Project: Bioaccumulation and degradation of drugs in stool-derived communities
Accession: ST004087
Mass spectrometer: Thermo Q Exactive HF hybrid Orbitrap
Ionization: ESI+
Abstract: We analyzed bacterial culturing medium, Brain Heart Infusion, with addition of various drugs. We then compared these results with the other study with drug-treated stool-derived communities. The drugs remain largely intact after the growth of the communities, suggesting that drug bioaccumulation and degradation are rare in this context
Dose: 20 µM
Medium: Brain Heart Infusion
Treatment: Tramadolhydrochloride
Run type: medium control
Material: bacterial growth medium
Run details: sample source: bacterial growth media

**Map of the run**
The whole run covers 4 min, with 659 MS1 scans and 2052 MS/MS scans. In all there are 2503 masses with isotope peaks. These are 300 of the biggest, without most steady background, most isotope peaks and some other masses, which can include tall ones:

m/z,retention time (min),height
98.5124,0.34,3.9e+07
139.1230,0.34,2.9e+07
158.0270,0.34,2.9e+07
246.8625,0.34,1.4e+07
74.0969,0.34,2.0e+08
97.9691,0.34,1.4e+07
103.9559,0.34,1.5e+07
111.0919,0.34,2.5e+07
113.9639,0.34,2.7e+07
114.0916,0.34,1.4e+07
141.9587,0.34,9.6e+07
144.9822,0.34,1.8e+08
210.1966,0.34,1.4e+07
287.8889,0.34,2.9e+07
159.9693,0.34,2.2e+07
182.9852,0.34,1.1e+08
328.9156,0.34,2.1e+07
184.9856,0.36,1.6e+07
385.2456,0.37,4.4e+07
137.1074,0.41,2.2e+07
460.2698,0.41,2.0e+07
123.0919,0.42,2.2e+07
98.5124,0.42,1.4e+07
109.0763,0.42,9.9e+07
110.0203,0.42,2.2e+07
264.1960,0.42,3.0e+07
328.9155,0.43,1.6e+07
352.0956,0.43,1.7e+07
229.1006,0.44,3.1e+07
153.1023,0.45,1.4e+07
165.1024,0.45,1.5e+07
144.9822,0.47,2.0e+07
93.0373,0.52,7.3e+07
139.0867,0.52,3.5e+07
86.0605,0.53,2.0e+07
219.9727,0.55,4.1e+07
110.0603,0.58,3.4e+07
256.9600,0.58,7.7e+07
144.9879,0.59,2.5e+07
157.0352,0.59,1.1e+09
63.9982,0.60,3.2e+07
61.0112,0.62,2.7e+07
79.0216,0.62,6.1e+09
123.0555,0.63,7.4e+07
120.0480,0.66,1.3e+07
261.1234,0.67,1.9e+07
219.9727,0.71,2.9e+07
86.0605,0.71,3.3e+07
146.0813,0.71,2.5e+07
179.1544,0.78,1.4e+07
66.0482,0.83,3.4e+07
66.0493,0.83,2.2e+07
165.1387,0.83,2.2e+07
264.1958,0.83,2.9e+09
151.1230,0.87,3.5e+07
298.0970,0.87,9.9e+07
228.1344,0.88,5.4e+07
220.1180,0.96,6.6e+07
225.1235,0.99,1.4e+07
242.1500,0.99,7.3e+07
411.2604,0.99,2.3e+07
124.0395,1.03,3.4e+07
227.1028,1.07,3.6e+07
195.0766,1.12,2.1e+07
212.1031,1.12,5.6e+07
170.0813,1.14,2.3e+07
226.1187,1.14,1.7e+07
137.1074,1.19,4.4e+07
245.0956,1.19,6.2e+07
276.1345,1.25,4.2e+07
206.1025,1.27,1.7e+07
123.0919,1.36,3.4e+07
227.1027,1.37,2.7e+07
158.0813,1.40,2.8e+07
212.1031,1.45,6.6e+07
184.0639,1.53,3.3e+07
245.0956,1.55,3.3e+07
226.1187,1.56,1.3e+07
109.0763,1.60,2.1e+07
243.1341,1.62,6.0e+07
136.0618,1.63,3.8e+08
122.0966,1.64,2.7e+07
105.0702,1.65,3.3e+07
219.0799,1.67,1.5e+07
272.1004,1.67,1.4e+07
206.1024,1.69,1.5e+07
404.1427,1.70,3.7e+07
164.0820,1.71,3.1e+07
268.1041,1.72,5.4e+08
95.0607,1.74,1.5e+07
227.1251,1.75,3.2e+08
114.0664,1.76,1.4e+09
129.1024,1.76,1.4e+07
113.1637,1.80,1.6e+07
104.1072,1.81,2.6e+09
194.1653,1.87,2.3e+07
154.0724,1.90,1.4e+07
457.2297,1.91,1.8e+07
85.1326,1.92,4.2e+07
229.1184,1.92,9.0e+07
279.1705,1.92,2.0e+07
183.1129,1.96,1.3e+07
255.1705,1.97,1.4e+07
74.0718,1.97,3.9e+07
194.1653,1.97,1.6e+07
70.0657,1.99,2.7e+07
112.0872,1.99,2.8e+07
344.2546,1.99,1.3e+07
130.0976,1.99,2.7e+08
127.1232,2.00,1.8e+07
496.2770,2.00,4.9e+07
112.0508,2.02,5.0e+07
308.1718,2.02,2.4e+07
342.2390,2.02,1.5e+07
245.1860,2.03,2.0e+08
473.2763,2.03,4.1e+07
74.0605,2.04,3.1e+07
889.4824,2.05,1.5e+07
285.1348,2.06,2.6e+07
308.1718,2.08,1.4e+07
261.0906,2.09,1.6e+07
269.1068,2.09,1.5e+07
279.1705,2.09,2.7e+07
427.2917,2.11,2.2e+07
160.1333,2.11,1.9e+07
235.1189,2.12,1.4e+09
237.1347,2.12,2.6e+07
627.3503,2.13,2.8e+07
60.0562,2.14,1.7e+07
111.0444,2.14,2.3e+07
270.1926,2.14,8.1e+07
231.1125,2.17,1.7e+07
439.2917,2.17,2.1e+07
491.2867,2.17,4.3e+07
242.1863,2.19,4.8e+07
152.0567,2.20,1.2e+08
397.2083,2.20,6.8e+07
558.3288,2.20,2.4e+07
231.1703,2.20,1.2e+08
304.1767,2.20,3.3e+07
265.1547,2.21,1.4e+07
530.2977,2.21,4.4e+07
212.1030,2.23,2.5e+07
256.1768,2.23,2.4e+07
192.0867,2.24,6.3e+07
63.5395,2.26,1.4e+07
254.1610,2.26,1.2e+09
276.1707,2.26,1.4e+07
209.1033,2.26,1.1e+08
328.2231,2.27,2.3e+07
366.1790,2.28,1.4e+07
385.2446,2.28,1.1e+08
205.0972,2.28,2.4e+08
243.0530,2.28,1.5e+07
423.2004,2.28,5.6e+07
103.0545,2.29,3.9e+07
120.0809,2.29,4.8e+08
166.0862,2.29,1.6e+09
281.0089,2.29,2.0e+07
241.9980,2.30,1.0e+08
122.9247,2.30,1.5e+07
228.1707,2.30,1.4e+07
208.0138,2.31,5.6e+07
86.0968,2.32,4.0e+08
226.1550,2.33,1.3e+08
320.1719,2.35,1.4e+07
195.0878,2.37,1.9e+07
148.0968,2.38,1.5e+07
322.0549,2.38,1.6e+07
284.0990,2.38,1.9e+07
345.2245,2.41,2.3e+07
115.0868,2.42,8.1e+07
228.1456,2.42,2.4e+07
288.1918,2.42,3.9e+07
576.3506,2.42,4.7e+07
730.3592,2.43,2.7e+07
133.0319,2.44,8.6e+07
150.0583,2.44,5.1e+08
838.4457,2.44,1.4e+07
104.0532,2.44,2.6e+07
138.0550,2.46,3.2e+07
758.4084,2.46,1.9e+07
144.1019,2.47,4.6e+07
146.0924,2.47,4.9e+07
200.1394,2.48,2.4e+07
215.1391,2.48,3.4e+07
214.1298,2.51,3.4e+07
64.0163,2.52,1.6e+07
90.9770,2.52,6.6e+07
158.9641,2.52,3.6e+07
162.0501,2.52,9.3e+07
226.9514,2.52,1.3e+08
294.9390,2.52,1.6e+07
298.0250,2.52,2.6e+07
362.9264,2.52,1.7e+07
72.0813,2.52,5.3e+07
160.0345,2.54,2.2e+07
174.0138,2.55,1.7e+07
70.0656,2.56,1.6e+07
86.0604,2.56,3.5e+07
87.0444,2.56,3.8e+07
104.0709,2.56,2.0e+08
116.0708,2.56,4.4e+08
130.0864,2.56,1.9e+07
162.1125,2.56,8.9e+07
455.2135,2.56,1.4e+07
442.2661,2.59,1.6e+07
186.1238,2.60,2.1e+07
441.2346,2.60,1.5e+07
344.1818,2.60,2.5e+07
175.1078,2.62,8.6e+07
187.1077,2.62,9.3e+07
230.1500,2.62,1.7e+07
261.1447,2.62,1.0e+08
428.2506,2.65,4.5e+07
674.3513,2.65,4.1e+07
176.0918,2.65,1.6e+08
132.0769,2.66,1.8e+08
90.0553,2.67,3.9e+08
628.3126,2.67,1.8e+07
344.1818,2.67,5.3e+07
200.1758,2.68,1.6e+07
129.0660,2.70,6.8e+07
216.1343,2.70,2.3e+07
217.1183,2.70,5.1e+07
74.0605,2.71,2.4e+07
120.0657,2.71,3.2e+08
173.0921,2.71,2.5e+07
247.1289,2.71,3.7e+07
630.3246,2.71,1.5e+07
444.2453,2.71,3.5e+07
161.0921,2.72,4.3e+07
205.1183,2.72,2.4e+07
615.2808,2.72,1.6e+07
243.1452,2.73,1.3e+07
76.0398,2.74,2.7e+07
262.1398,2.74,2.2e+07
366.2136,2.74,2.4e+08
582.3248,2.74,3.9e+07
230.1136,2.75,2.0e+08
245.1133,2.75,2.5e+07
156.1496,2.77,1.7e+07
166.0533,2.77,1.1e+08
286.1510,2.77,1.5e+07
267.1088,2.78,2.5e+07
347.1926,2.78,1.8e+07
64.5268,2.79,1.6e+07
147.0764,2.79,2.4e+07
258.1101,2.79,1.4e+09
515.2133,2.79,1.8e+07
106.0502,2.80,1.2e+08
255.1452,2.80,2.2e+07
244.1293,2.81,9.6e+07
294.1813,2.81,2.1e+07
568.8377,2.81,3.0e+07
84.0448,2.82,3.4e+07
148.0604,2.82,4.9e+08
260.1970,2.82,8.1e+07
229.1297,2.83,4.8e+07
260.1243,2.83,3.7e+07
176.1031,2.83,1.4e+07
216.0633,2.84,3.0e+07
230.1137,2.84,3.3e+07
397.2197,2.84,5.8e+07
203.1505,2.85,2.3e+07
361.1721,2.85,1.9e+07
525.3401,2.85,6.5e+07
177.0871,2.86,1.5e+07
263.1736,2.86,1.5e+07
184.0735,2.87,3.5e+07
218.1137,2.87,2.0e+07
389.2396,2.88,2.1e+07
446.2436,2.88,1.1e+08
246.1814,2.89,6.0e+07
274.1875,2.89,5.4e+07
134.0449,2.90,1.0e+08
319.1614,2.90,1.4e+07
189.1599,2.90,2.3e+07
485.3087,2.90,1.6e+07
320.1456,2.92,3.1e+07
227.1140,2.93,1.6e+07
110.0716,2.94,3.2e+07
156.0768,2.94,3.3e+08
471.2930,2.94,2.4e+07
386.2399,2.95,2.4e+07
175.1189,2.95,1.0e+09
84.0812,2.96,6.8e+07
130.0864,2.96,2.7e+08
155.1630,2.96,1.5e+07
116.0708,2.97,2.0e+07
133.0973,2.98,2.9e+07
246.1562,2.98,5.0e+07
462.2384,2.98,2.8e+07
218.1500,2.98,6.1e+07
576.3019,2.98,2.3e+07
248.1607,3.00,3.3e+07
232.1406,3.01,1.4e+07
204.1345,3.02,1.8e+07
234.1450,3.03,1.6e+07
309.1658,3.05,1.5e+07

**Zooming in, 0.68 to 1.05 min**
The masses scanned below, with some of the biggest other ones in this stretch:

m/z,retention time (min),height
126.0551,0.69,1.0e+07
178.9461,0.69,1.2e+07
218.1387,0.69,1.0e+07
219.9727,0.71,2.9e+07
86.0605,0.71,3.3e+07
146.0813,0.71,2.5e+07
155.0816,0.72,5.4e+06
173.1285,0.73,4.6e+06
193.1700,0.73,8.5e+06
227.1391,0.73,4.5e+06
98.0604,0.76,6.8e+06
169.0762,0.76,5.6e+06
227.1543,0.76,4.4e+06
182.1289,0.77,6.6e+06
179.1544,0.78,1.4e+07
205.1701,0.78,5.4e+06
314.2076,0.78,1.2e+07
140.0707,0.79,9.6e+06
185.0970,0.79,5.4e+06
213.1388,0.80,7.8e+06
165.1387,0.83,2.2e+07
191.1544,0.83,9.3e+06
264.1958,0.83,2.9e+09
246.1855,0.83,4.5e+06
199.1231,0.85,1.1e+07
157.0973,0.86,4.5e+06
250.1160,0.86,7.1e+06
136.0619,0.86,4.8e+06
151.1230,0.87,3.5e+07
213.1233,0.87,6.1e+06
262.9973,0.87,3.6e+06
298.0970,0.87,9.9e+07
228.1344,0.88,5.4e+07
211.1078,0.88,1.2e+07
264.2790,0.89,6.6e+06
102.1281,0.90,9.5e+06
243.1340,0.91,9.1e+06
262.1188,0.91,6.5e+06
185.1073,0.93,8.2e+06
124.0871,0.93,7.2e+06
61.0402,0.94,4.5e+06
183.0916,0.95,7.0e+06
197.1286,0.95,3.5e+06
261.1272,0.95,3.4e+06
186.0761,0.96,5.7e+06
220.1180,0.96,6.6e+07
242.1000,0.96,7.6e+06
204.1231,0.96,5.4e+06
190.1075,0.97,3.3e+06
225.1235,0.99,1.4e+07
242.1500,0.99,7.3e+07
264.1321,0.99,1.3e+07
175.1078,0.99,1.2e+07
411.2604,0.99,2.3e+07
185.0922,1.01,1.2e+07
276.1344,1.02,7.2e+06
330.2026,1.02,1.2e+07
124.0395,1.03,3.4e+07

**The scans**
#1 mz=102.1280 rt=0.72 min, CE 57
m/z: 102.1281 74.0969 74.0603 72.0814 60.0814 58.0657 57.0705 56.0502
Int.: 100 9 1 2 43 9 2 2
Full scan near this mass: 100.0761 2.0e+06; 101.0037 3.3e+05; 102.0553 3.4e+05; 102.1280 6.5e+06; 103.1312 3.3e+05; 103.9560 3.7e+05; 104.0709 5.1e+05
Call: Composition C6H16N+; not identified further. Likely class: Organonitrogen compounds.
Peaks: 102.1281 C6H16N+ (precursor); 74.0969 C4H12N+; 72.0814 C4H10N+; 60.0814 C3H10N+; 58.0657 C3H8N+; 57.0705 C4H9+

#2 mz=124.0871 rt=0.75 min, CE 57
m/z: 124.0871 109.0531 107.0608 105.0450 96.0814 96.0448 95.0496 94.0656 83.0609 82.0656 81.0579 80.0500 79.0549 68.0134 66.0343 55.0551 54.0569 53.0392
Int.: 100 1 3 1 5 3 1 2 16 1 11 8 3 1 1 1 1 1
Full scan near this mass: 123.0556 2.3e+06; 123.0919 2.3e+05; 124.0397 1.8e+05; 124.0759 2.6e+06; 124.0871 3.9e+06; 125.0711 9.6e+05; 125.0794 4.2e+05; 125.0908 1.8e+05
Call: Composition C6H10N3+; not identified further.
Peaks: 124.0871 C6H10N3+ (precursor); 107.0608 C6H7N2+; 83.0609 C4H7N2+; 82.0656 C5H8N+; 80.0500 C5H6N+; 66.0343 C4H4N+; 55.0551 C4H7+; 53.0392 C4H5+

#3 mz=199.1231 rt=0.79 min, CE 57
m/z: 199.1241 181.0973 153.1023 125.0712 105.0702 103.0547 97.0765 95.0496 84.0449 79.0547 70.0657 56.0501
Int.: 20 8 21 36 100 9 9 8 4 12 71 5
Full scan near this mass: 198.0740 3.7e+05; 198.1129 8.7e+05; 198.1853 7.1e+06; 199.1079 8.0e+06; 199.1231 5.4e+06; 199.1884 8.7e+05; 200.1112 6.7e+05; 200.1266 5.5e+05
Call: Composition C13H15N2+; not identified further.
Peaks: 199.1241 C13H15N2+ (precursor); 105.0702 C8H9+; 103.0547 C8H7+; 97.0765 C5H9N2+; 79.0547 C6H7+; 70.0657 C4H8N+; 56.0501 C3H6N+
Ranked candidates: 1-[(3-methylphenyl)methyl]pyridin-1-ium-2-amine, Cc1cccc(C[n+]2ccccc2N)c1 as [M]+ 34%; Cc1ccccc1C[n+]1ccccc1N as [M]+ (in silico) 6%; 1-[(3-methylphenyl)methyl]pyridin-4-imine, Cc1cccc(Cn2ccc(=N)cc2)c1 as [M]+ 3%; something else 57%

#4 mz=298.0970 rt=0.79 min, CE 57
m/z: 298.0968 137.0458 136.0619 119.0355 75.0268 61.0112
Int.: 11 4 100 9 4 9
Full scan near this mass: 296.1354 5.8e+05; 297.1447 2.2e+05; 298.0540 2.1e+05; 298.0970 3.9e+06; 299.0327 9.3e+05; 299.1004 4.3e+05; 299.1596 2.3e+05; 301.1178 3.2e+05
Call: Putatively 5'-methylthioadenosine (C11H15N5O3S, [M+H]+): CSCC1OC(n2cnc3c(N)ncnc32)C(O)C1O.
Peaks: 298.0968 C11H16N5O3S+ (precursor); 137.0458 C5H5N4O+; 136.0619 C5H6N5+ protonated adenine; 119.0355 C5H3N4+; 75.0268 C3H7S+; 61.0112 C2H5S+

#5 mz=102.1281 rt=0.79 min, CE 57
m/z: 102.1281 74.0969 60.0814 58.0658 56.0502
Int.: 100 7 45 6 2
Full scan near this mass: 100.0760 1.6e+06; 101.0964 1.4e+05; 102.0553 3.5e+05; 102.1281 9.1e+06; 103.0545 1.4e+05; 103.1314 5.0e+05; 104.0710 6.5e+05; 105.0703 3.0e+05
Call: Composition C6H16N+; not identified further.
Peaks: 102.1281 C6H16N+ (precursor); 74.0969 C4H12N+; 60.0814 C3H10N+; 58.0658 C3H8N+

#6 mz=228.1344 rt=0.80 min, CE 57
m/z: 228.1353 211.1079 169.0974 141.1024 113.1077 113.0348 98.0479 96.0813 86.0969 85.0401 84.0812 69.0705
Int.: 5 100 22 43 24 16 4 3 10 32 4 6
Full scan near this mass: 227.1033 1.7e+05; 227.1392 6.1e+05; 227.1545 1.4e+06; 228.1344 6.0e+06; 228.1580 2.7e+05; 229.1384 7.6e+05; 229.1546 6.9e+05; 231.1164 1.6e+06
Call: Likely formula C10H17N3O3 ([M+H]+, ion C10H18N3O3+).
Peaks: 228.1353 C10H18N3O3+ (precursor); 211.1079 C10H15N2O3+; 169.0974 C8H13N2O2+; 141.1024 C7H13N2O+; 113.1077 C6H13N2+; 113.0348 C4H5N2O2+; 86.0969 C5H12N+; 85.0401 C3H5N2O+; 84.0812 C5H10N+; 69.0705 C5H9+
Ranked candidates for C10H17N3O3 [M+H]+: Cordycedipeptide A, CCC(C)C1NC(=O)C(CC(N)=O)NC1=O 39%; CC(C)CC1NC(=O)C(CC(N)=O)NC1=O 20%; something else 41%

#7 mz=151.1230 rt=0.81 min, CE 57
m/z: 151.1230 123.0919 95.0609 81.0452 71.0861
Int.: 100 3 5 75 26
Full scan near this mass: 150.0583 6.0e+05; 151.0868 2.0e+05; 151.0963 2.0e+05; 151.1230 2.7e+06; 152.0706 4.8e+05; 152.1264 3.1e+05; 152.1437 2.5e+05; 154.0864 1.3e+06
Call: Composition C9H15N2+; not identified further.
Peaks: 151.1230 C9H15N2+ (precursor); 123.0919 C7H11N2+; 95.0609 C5H7N2+; 81.0452 C4H5N2+; 71.0861 C5H11+

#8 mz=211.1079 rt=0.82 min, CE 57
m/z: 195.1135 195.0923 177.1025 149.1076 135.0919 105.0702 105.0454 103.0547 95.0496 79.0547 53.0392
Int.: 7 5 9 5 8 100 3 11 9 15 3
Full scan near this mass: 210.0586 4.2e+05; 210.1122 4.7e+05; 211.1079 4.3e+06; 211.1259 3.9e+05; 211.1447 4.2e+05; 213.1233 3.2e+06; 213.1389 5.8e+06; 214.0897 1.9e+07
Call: Elutes with scan 6, and the two masses fit one molecule, C10H17N3O3, as [M+H]+ there and [M+H-NH3]+ here. That would make the ion C10H15N2O3+.
Peaks: 149.1076 C9H13N2+; 135.0919 C8H11N2+; 105.0702 C8H9+; 103.0547 C8H7+; 95.0496 C6H7O+; 79.0547 C6H7+

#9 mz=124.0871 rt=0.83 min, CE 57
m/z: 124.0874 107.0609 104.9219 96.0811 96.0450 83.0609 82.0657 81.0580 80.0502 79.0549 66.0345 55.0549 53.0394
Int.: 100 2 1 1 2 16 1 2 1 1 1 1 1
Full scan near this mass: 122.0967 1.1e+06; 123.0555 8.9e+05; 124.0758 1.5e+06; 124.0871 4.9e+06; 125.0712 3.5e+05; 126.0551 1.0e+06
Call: Composition C6H10N3+; not identified further. Likely class: Diazines.
Peaks: 124.0874 C6H10N3+ (precursor); 107.0609 C6H7N2+; 83.0609 C4H7N2+; 80.0502 C5H6N+; 66.0345 C4H4N+; 53.0394 C4H5+

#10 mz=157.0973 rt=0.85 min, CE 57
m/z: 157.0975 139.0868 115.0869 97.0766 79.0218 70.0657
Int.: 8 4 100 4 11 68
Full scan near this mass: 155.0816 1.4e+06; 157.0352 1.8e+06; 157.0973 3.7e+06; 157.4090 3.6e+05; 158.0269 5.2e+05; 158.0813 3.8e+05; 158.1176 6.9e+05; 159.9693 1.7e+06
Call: Likely formula C7H12N2O2 ([M+H]+, ion C7H13N2O2+).
Peaks: 157.0975 C7H13N2O2+ (precursor); 115.0869 C5H11N2O+; 97.0766 C5H9N2+; 70.0657 C4H8N+
Ranked candidates for C7H12N2O2 [M+H]+: CC(=O)NC1CCCNC1=O 33%; something else 67%

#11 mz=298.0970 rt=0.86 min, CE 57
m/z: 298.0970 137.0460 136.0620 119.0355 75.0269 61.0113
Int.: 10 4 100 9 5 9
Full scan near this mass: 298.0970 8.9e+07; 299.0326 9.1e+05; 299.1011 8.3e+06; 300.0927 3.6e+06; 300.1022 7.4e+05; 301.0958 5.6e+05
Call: C11H15N5O3S, seen as [M+H]+. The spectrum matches 5'-methylthioadenosine, CSCC1OC(n2cnc3c(N)ncnc32)C(O)C1O (MSI level 2).
Peaks: 298.0970 C11H16N5O3S+ (precursor); 137.0460 C5H5N4O+; 136.0620 C5H6N5+ protonated adenine; 119.0355 C5H3N4+; 75.0269 C3H7S+; 61.0113 C2H5S+

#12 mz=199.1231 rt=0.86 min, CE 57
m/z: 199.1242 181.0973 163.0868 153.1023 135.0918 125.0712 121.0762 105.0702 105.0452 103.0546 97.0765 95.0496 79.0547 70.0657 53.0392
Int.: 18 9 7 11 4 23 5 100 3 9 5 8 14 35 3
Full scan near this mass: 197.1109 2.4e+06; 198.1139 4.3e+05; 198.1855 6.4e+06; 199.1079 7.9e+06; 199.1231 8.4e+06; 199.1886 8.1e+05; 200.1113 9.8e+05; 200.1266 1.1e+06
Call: Composition C13H15N2+; not identified further.
Peaks: 199.1242 C13H15N2+ (precursor); 135.0918 C8H11N2+; 121.0762 C7H9N2+; 105.0702 C8H9+; 103.0546 C8H7+; 97.0765 C5H9N2+; 79.0547 C6H7+; 70.0657 C4H8N+
Ranked candidates: 1-[(3-methylphenyl)methyl]pyridin-1-ium-2-amine, Cc1cccc(C[n+]2ccccc2N)c1 as [M]+ 34%; Cc1ccccc1C[n+]1ccccc1N as [M]+ (in silico) 6%; 1-[(3-methylphenyl)methyl]pyridin-4-imine, Cc1cccc(Cn2ccc(=N)cc2)c1 as [M]+ 3%; something else 57%

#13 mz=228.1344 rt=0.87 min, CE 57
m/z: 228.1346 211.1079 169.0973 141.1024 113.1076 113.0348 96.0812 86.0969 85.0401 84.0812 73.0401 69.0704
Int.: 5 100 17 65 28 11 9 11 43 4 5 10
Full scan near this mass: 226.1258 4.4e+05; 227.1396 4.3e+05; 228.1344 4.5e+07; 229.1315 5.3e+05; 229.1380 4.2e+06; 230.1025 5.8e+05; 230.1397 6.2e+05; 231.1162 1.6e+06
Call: Likely formula C10H17N3O3 ([M+H]+, ion C10H18N3O3+). Likely class: Carboxylic acids and derivatives.
Peaks: 228.1346 C10H18N3O3+ (precursor); 211.1079 C10H15N2O3+; 169.0973 C8H13N2O2+; 141.1024 C7H13N2O+; 113.1076 C6H13N2+; 113.0348 C4H5N2O2+; 96.0812 C6H10N+; 86.0969 C5H12N+; 85.0401 C3H5N2O+; 84.0812 C5H10N+; 73.0401 C2H5N2O+; 69.0704 C5H9+
Ranked candidates for C10H17N3O3 [M+H]+: Cordycedipeptide A, CCC(C)C1NC(=O)C(CC(N)=O)NC1=O 39%; CC(C)CC1NC(=O)C(CC(N)=O)NC1=O 20%; something else 41%

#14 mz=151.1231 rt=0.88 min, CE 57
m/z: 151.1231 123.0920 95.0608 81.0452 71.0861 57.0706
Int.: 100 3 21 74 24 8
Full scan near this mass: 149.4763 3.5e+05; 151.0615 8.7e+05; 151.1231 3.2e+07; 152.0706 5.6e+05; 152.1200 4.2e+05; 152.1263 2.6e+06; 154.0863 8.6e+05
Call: Composition C9H15N2+; not identified further.
Peaks: 151.1231 C9H15N2+ (precursor); 123.0920 C7H11N2+; 95.0608 C5H7N2+; 81.0452 C4H5N2+; 71.0861 C5H11+; 57.0706 C4H9+

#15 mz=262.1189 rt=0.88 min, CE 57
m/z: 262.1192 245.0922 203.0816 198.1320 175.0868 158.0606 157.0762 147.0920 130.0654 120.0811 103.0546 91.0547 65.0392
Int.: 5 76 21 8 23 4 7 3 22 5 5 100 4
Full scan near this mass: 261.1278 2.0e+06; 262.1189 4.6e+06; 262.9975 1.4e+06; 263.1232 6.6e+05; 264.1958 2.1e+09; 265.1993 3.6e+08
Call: Likely formula C13H15N3O3 ([M+H]+, ion C13H16N3O3+).
Peaks: 262.1192 C13H16N3O3+ (precursor); 245.0922 C13H13N2O3+; 203.0816 C11H11N2O2+; 175.0868 C10H11N2O+; 158.0606 C10H8NO+; 157.0762 C10H9N2+; 130.0654 C9H8N+; 120.0811 C8H10N+; 103.0546 C8H7+; 91.0547 C7H7+; 65.0392 C5H5+
Ranked candidates for C13H15N3O3 [M+H]+: 2-[(2S,5S)-5-benzyl-3,6-dioxopiperazin-2-yl]acetamide, NC(=O)CC1NC(=O)C(Cc2ccccc2)NC1=O (in silico) 21%; something else 79%

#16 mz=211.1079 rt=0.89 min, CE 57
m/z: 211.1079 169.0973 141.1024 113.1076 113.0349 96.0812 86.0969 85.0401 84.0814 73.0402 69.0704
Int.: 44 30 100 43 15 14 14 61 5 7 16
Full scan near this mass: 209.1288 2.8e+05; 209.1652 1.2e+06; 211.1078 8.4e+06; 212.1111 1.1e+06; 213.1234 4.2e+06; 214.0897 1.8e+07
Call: Elutes with scan 6, and together they fit one molecule, C10H17N3O3, as [M+H]+ there and [M+H-NH3]+ here. So this ion is probably C10H15N2O3+.
Peaks: 211.1079 C10H15N2O3+ (precursor); 169.0973 C8H13N2O2+; 141.1024 C7H13N2O+; 113.1076 C6H13N2+; 113.0349 C4H5N2O2+; 96.0812 C6H10N+; 86.0969 C5H12N+; 85.0401 C3H5N2O+; 84.0814 C5H10N+; 73.0402 C2H5N2O+; 69.0704 C5H9+

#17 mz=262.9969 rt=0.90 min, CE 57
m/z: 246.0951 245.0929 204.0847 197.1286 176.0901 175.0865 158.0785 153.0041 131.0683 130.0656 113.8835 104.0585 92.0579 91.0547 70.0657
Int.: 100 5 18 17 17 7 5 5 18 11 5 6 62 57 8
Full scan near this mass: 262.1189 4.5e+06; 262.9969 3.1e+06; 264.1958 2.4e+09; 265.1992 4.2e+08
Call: No confident formula. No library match.

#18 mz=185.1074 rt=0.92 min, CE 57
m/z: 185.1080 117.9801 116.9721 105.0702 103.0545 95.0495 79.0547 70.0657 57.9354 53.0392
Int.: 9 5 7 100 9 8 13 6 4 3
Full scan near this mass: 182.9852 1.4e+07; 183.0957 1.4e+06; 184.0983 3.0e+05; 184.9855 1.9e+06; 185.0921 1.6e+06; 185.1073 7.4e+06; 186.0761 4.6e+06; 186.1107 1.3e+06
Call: Likely formula C12H13N2 ([M]+, ion C12H13N2+).
Peaks: 185.1080 C12H13N2+ (precursor); 105.0702 C8H9+; 103.0545 C8H7+; 79.0547 C6H7+; 70.0657 C4H8N+
Ranked candidates for C12H13N2 [M]+: 1-[(3-methylphenyl)methyl]pyrazin-1-ium, Cc1cccc(C[n+]2ccncc2)c1 43%; 1-[(4-methylphenyl)methyl]pyrazin-1-ium, Cc1ccc(C[n+]2ccncc2)cc1 14%; 1-[(2-methylphenyl)methyl]pyrazin-1-ium, Cc1ccccc1C[n+]1ccncc1 7%; 1-(2-phenylethyl)pyrazin-1-ium, c1ccc(CC[n+]2ccncc2)cc1 4%; something else 32%

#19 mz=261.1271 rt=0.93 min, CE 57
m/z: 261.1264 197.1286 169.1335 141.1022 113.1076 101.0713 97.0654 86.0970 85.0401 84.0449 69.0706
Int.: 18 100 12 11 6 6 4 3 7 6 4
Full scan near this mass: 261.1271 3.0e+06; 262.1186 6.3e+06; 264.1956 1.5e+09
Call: Likely formula C11H20N2O3S ([M+H]+, ion C11H21N2O3S+). Likely class: Carboxylic acids and derivatives.
Peaks: 261.1264 C11H21N2O3S+ (precursor); 197.1286 C10H17N2O2+; 169.1335 C9H17N2O+; 141.1022 C7H13N2O+; 113.1076 C6H13N2+; 101.0713 C4H9N2O+; 85.0401 C3H5N2O+; 84.0449 C4H6NO+; 69.0706 C5H9+

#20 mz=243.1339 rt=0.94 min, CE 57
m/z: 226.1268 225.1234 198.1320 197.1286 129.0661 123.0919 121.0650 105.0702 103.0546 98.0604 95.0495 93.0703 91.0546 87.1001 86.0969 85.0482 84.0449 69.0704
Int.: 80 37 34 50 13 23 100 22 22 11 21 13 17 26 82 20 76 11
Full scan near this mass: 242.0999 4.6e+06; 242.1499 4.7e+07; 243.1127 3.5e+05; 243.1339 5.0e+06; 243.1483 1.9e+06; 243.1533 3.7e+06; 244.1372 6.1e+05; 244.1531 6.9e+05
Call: Likely formula C11H18N2O4 ([M+H]+, ion C11H19N2O4+). Likely class: Carboxylic acids and derivatives.
Peaks: 225.1234 C11H17N2O3+; 197.1286 C10H17N2O2+; 129.0661 C5H9N2O2+; 123.0919 C7H11N2+; 121.0650 C8H9O+; 105.0702 C8H9+; 103.0546 C8H7+; 98.0604 C5H8NO+; 95.0495 C6H7O+; 93.0703 C7H9+; 91.0546 C7H7+; 86.0969 C5H12N+; 84.0449 C4H6NO+; 69.0704 C5H9+
Ranked candidates for C11H18N2O4 [M+H]+: CC(C)CC1NC(=O)C(CCC(=O)O)NC1=O 48%; 3-(5-butan-2-yl-3,6-dioxopiperazin-2-yl)propanoic acid, CCC(C)C1NC(=O)C(CCC(=O)O)NC1=O 4%; something else 48%

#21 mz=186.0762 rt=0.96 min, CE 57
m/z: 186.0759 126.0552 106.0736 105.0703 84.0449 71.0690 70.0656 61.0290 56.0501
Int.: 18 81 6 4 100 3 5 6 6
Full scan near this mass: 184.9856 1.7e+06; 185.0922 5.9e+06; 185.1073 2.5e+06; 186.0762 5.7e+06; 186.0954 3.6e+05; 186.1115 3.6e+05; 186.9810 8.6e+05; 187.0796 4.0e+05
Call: Composition C8H12NO4+; not identified further.
Peaks: 186.0759 C8H12NO4+ (precursor); 126.0552 C6H8NO2+; 84.0449 C4H6NO+; 70.0656 C4H8N+; 61.0290 C2H5O2+; 56.0501 C3H6N+

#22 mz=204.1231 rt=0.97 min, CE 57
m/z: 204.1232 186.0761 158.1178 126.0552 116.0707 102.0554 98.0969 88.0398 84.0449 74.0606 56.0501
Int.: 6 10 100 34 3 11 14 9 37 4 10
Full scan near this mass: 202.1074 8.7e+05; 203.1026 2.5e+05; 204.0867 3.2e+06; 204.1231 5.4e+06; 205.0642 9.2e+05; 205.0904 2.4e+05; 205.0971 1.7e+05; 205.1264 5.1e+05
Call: Composition C9H18NO4+; not identified further. Likely class: Carboxylic acids and derivatives.
Peaks: 204.1232 C9H18NO4+ (precursor); 158.1178 C8H16NO2+; 126.0552 C6H8NO2+; 102.0554 C4H8NO2+; 98.0969 C6H12N+; 88.0398 C3H6NO2+; 84.0449 C4H6NO+; 74.0606 C3H8NO+; 56.0501 C3H6N+

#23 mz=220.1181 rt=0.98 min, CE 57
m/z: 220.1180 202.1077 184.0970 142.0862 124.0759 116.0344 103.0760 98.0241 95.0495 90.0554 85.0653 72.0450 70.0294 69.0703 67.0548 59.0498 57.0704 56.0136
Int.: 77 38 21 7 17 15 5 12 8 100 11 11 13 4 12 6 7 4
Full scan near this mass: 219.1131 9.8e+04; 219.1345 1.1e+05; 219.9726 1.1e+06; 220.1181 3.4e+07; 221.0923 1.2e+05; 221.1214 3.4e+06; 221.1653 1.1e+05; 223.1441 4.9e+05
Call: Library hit: pantothenic acid; C9H17NO5; [M+H]+; CC(C)(CO)C(O)C(=O)NCCC(=O)O.
Peaks: 220.1180 C9H18NO5+ (precursor); 202.1077 C9H16NO4+; 184.0970 C9H14NO3+; 142.0862 C7H12NO2+; 124.0759 C7H10NO+; 116.0344 C4H6NO3+; 103.0760 C5H11O2+; 98.0241 C4H4NO2+; 95.0495 C6H7O+; 90.0554 C3H8NO2+; 85.0653 C5H9O+; 72.0450 C3H6NO+; 70.0294 C3H4NO+; 69.0703 C5H9+; 67.0548 C5H7+; 59.0498 C3H7O+; 57.0704 C4H9+

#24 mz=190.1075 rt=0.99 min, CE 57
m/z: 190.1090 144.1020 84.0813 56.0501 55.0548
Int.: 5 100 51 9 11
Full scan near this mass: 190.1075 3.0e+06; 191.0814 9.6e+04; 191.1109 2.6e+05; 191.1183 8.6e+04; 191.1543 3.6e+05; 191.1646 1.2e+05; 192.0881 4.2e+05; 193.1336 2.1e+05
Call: Composition C8H16NO4+; not identified further. Likely class: Carboxylic acids and derivatives.
Peaks: 190.1090 C8H16NO4+ (precursor); 144.1020 C7H14NO2+; 84.0813 C5H10N+; 56.0501 C3H6N+; 55.0548 C4H7+

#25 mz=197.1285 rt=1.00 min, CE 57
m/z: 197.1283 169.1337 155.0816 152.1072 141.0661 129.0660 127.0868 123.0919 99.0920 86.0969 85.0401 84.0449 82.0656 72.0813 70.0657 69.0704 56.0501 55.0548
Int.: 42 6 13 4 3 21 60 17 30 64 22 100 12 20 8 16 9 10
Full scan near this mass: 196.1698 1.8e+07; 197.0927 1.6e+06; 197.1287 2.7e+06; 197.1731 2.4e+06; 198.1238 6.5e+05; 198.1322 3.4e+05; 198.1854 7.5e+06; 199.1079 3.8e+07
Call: Composition C10H17N2O2+; not identified further.
Peaks: 197.1283 C10H17N2O2+ (precursor); 169.1337 C9H17N2O+; 155.0816 C7H11N2O2+; 152.1072 C9H14NO+; 129.0660 C5H9N2O2+; 127.0868 C6H11N2O+; 123.0919 C7H11N2+; 99.0920 C5H11N2+; 86.0969 C5H12N+; 85.0401 C3H5N2O+; 84.0449 C4H6NO+; 82.0656 C5H8N+; 72.0813 C4H10N+; 70.0657 C4H8N+; 69.0704 C5H9+; 56.0501 C3H6N+; 55.0548 C4H7+

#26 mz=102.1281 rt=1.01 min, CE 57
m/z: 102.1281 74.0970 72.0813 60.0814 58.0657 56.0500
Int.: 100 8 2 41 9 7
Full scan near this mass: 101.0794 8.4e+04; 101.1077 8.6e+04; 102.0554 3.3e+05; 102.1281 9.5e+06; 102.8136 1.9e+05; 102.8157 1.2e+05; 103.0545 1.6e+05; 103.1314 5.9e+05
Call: Composition C6H16N+; not identified further.
Peaks: 102.1281 C6H16N+ (precursor); 74.0970 C4H12N+; 72.0813 C4H10N+; 60.0814 C3H10N+; 58.0657 C3H8N+

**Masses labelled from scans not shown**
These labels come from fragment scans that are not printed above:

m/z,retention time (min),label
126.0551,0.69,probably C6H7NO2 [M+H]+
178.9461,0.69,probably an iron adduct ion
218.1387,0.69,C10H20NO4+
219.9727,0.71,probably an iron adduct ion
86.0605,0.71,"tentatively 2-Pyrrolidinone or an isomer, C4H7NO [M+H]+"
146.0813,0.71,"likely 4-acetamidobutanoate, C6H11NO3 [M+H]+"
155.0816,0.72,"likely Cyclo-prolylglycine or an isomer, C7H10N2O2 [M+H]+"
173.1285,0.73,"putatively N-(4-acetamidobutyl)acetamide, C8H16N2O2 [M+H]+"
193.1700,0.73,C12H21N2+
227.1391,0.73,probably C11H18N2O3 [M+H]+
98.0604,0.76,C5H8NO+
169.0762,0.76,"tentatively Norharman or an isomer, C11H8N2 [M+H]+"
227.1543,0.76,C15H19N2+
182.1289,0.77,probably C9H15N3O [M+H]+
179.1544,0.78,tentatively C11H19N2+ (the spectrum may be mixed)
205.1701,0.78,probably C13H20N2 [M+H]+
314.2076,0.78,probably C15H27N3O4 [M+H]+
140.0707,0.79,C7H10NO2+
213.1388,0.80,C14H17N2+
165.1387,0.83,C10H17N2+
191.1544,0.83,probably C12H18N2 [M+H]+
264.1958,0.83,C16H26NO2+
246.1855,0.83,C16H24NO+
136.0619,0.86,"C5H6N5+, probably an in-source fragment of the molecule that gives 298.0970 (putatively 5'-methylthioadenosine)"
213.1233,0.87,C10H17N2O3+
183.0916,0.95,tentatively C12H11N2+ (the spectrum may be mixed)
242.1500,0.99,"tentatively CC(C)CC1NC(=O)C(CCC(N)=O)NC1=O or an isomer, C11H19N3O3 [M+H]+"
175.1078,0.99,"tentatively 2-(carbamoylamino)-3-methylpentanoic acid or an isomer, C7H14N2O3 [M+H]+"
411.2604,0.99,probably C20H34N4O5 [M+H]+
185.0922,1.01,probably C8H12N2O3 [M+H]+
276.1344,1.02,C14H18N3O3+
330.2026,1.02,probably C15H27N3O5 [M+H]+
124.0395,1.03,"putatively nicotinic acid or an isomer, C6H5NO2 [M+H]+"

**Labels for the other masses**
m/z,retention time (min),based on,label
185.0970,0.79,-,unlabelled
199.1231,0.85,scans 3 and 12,C13H15N2+
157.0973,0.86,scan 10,probably C7H12N2O2 [M+H]+
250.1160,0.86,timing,probably [M+Na]+ of the molecule that gives 228.1344 (C10H17N3O3)
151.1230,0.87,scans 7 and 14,C9H15N2+
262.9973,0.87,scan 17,unlabelled
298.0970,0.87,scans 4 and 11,"putatively 5'-methylthioadenosine, C11H15N5O3S [M+H]+"
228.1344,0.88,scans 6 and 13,probably C10H17N3O3 [M+H]+
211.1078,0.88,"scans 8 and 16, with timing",probably [M+H-NH3]+ of the molecule that gives 228.1344 (C10H17N3O3)
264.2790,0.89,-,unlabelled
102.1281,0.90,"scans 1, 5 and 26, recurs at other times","C6H16N+ (perhaps background, or a peak's tail)"
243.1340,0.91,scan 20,probably C11H18N2O4 [M+H]+
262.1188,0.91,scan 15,probably C13H15N3O3 [M+H]+
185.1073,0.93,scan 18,probably C12H13N2 [M]+
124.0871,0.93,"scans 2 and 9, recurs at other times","C6H10N3+ (perhaps background, or a peak's tail)"
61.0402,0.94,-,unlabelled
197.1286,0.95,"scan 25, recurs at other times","C10H17N2O2+ (perhaps background, or a peak's tail)"
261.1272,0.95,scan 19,probably C11H20N2O3S [M+H]+
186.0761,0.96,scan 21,C8H12NO4+
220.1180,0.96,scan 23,"putatively pantothenic acid, C9H17NO5 [M+H]+"
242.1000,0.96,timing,probably [M+Na]+ of the molecule that gives 220.1180 (putatively pantothenic acid)
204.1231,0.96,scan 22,C9H18NO4+
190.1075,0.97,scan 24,C8H16NO4+
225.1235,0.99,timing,probably [M+H-NH3]+ of the molecule that gives 242.1500 (tentatively CC(C)CC1NC(=O)C(CCC(N)=O)NC1=O or an isomer)
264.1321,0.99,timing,probably [M+Na]+ of the molecule that gives 242.1500 (tentatively CC(C)CC1NC(=O)C(CCC(N)=O)NC1=O or an isomer)

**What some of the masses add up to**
- At 0.87 min, 2 masses probably come from one molecule, putatively 5'-methylthioadenosine (C11H15N5O3S): 298.0970 [M+H]+ and 136.0619 fragment.
- At 0.88 min, 3 masses probably come from one molecule, C10H17N3O3: 228.1344 [M+H]+, 250.1160 [M+Na]+ and 211.1078 [M+H-NH3]+.
- At 0.96 min, 2 masses probably come from one molecule, putatively pantothenic acid (C9H17NO5): 220.1180 [M+H]+ and 242.1000 [M+Na]+.
- At 0.99 min, 3 masses probably come from one molecule, tentatively CC(C)CC1NC(=O)C(CCC(N)=O)NC1=O or an isomer (C11H19N3O3): 242.1500 [M+H]+, 264.1321 [M+Na]+ and 225.1235 [M+H-NH3]+.